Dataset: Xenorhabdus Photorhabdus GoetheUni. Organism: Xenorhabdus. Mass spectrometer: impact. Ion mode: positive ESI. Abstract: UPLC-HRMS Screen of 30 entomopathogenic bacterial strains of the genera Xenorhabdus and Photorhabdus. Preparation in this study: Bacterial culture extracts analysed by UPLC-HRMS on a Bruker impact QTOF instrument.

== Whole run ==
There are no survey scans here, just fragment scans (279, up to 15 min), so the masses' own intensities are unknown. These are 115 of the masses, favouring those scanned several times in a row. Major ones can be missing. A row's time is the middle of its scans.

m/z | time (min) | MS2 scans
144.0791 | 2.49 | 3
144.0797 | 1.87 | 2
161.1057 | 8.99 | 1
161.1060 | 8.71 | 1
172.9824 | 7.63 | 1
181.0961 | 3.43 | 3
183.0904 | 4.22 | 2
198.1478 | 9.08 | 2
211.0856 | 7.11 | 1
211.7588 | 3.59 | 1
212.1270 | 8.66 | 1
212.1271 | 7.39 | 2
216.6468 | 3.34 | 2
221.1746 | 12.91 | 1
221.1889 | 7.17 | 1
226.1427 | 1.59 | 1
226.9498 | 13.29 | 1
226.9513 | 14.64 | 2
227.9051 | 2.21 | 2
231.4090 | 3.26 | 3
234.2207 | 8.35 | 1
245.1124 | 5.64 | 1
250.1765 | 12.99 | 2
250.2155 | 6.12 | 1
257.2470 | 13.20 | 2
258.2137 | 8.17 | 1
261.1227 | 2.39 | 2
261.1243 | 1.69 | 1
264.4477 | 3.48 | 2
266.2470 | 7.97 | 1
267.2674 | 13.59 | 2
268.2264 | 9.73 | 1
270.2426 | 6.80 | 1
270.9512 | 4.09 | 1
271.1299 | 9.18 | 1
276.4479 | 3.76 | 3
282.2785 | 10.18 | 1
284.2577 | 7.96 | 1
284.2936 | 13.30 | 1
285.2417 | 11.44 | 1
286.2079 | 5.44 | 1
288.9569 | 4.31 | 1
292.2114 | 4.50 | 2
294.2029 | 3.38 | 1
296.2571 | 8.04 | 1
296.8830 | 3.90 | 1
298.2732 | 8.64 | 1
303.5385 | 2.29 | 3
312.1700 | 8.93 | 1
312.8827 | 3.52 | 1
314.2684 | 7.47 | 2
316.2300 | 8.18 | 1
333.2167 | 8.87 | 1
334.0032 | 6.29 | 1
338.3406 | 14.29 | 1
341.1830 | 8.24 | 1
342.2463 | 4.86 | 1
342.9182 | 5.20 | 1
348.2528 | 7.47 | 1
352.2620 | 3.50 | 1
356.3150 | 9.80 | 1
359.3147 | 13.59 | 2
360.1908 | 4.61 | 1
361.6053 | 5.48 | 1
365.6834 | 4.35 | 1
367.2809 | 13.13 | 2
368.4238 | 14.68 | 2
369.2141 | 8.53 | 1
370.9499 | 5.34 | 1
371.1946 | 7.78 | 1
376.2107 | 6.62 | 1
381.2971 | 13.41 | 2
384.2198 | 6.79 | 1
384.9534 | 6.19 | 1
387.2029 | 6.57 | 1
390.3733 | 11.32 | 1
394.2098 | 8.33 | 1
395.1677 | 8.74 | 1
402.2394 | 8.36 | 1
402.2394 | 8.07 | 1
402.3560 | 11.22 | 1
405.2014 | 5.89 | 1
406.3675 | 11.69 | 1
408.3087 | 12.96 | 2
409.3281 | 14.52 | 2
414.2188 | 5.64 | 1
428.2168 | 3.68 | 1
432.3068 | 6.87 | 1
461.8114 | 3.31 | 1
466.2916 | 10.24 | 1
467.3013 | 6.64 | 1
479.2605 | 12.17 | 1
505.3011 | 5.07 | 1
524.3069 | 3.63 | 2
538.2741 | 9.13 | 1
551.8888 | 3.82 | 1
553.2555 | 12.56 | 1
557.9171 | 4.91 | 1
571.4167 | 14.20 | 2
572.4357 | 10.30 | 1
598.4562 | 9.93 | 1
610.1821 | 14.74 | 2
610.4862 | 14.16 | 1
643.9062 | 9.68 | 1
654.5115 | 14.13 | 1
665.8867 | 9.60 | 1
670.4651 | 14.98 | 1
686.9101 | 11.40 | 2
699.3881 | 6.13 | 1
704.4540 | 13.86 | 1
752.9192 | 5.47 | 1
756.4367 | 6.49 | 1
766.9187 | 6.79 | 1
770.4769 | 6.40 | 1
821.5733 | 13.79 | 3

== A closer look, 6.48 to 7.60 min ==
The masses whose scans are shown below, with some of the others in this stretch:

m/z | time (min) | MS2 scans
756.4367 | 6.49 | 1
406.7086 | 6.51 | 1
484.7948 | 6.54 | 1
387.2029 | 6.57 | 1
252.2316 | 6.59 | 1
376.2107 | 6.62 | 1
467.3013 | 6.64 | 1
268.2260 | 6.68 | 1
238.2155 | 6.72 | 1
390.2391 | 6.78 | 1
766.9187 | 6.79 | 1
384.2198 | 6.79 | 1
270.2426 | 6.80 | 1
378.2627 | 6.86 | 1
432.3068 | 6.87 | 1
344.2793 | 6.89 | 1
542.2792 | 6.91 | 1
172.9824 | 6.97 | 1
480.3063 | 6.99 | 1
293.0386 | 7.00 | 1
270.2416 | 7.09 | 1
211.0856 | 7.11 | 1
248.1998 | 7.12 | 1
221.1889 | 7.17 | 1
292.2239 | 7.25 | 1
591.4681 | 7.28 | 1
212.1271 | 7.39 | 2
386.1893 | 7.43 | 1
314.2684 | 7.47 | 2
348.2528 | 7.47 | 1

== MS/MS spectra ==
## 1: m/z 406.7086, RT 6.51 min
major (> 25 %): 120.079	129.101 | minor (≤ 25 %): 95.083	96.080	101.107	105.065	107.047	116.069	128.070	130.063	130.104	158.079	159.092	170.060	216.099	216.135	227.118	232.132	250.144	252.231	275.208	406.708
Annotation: Small ions: 116.069 C5H10NO2+, 101.107 C5H13N2+. No confident formula. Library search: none.

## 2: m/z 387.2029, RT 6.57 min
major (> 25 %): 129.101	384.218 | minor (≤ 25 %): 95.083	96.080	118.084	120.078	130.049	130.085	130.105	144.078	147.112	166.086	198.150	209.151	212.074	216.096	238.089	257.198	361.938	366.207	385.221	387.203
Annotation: Small ions: 118.084 C5H12NO2+, 96.080 C6H10N+. No confident formula. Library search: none.

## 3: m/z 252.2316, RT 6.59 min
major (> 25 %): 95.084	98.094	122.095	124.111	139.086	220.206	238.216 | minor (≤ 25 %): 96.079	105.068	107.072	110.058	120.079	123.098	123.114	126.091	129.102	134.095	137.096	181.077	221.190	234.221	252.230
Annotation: Tentative composition C16H30NO+. (p = 0.81).
Ranked candidates for C16H29NO [M+H]+:
Pumiliotoxin 251D, CCCCC(C)C=C1CN2CCCC2C(C)(O)C1 0.09
CC(O)C=CCCCC1CCC(C)C2CCCN12 0.05
none of these 0.86

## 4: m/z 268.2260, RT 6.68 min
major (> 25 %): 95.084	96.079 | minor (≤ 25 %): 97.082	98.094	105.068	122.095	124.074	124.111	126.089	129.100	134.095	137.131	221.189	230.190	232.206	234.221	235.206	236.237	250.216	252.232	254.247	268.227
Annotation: Ion formula C16H30NO2+; adduct and structure open. (p = 1.00)

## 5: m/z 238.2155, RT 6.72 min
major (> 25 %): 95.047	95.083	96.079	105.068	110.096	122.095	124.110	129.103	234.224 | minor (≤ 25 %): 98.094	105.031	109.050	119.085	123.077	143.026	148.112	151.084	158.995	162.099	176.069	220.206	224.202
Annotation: Precursor loses H2O to 220.206. Tentative composition C15H28NO+.

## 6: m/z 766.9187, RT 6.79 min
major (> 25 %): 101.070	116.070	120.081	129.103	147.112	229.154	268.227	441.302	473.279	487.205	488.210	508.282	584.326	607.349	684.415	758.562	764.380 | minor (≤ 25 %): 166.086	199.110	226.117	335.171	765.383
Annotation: Small ions: 116.070 C5H10NO2+, 101.070 C4H9N2O+. No confident formula. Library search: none.

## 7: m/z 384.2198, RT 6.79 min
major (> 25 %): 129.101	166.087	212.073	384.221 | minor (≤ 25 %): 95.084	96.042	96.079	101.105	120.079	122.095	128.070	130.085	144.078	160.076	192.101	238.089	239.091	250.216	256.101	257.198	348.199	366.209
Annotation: Precursor loses 2 H2O to 348.199. Tentative composition C16H34NO9+. The call may need more than this one scan. (p = 0.65)

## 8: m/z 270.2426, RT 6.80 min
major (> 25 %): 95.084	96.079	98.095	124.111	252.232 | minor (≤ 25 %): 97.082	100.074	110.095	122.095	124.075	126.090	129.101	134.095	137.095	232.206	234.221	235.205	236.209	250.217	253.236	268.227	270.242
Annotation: Likely formula C16H31NO2 ([M+H]+, ion C16H32NO2+). (p = 0.98).
Ranked candidates for C16H31NO2 [M+H]+:
CCCCCCCC1CC(O)CC2(CCCCN2)O1 (in silico) 0.10
none of these 0.90

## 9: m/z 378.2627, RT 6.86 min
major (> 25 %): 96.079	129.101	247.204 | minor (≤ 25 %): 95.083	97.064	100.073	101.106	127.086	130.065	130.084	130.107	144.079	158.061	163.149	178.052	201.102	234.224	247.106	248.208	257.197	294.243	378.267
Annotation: Tentative composition C22H36NO4+.

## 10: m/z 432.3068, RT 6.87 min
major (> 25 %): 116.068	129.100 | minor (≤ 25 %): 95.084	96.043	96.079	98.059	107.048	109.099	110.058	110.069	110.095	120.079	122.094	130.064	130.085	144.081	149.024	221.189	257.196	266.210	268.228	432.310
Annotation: Small ions: 116.068 C5H10NO2+. No confident formula. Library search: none.

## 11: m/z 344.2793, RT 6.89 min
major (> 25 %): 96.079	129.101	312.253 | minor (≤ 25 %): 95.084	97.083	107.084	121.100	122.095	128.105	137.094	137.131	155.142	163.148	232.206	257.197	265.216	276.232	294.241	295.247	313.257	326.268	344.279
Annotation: Ion formula C19H38NO4+; adduct and structure open. (p = 0.99)

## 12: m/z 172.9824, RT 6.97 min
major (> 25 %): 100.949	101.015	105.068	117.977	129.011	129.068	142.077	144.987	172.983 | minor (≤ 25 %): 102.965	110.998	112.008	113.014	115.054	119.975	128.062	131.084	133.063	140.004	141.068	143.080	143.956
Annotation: Precursor loses CO to 144.987. Likely formula C5H4N2OS2 ([M+H]+, ion C5H5N2OS2+). (p = 0.80)

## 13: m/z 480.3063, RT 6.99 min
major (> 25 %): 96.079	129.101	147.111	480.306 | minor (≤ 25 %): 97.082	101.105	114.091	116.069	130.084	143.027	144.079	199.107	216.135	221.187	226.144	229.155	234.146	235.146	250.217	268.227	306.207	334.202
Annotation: Small ions: 116.069 C5H10NO2+, 101.105 C5H13N2+. No confident formula. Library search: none.

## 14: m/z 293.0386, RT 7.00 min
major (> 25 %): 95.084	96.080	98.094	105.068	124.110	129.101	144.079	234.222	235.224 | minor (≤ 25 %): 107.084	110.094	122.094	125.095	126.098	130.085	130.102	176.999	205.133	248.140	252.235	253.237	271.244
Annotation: Small ions: 98.094 C6H12N+. No confident formula. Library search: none.

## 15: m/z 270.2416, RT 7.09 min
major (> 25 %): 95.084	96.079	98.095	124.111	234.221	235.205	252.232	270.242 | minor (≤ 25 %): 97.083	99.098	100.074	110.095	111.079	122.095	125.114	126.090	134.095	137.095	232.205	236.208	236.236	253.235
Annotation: Likely formula C16H31NO2 ([M+H]+, ion C16H32NO2+). (p = 0.98).
Ranked candidates for C16H31NO2 [M+H]+:
CCCCCCCC1CC(O)CC2(CCCCN2)O1 (in silico) 0.10
none of these 0.90

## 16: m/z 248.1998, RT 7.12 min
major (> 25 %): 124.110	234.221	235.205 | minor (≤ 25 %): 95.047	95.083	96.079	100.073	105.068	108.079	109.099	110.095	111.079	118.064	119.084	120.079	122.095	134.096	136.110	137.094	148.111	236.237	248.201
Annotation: Likely formula C16H25NO ([M+H]+, ion C16H26NO+). (p = 0.95).
Ranked candidates for C16H25NO [M+H]+:
12-epi-lycopodine, CC1CC2CC(=O)C3CCCN4CCCC2C34C1 0.18
CN1C2CCC1CC(C(=O)C1=CCCCCC1)C2 0.05
none of these 0.77

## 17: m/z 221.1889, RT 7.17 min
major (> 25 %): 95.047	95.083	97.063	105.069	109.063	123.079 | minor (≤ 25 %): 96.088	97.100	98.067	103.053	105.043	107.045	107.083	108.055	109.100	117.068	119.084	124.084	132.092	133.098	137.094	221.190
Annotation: Ion formula C15H25O+; adduct and structure open. (p = 1.00)

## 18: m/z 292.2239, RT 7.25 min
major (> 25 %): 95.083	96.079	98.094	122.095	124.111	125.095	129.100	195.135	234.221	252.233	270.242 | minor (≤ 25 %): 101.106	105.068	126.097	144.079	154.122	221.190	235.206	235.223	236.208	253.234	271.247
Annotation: Small ions: 98.094 C6H12N+. Formula candidates: C18H30NO2+, score 0.54. If right, neutral C18H29NO2, [M+H]+. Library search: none.

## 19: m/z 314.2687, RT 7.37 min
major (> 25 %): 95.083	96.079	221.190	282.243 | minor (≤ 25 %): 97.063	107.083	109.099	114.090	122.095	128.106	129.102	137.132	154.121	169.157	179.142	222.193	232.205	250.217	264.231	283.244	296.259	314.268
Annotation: Likely formula C18H35NO3 ([M+H]+, ion C18H36NO3+). (p = 0.94)

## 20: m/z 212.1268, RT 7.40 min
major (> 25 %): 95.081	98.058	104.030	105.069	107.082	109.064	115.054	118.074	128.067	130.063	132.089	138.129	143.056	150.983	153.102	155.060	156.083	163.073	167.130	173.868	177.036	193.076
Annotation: Tentative composition C11H18NO3+. Some main peaks are unassigned, so the spectrum may be mixed.

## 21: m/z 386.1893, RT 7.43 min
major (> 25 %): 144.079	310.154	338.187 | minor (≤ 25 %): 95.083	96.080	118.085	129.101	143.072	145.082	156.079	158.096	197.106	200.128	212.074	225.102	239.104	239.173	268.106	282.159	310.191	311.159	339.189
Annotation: Precursor loses CH4S to 338.187. Formula candidates: C21H28N3O2S+, score 0.18. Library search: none.

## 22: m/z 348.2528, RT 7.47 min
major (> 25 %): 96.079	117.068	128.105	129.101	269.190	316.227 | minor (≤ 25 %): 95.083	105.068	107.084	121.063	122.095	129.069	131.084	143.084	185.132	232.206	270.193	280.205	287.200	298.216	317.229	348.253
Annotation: Precursor loses CH4O to 316.227. Formula candidates: C21H34NO3+, score 0.77; C18H38NO3S+, score 0.11. If right, neutral C21H33NO3, [M+H]+. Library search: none.

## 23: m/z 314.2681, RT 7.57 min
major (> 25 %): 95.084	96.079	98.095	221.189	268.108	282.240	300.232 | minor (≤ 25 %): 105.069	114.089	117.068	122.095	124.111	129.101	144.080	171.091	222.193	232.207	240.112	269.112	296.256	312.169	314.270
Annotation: Likely formula C18H35NO3 ([M+H]+, ion C18H36NO3+). (p = 0.97)

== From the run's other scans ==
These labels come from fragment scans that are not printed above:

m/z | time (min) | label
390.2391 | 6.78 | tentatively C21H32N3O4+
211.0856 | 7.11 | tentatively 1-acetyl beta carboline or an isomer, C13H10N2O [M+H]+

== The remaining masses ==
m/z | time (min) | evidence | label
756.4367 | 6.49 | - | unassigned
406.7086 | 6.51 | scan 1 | unassigned
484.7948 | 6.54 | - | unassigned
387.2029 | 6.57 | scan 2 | unassigned
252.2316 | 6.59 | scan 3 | tentatively C16H30NO+
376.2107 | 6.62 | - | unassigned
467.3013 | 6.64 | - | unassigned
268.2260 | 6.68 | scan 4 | C16H30NO2+
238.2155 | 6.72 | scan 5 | tentatively C15H28NO+
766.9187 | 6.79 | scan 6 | unassigned
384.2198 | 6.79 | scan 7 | tentatively C16H34NO9+
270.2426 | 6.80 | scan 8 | probably C16H31NO2 [M+H]+
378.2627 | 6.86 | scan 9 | tentatively C22H36NO4+
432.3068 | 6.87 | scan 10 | unassigned
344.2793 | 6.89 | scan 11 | C19H38NO4+
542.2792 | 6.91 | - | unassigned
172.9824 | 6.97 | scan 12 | probably C5H4N2OS2 [M+H]+
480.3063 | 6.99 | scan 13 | unassigned
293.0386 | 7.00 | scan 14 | unassigned
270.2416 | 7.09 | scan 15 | probably C16H31NO2 [M+H]+
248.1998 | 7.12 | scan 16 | probably C16H25NO [M+H]+
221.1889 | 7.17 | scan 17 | C15H25O+
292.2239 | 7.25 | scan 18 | unassigned
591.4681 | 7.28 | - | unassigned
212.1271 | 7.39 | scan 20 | tentatively C11H18NO3+ (the spectrum may be mixed)
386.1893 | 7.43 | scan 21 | unassigned
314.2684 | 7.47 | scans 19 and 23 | probably C18H35NO3 [M+H]+
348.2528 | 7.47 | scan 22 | unassigned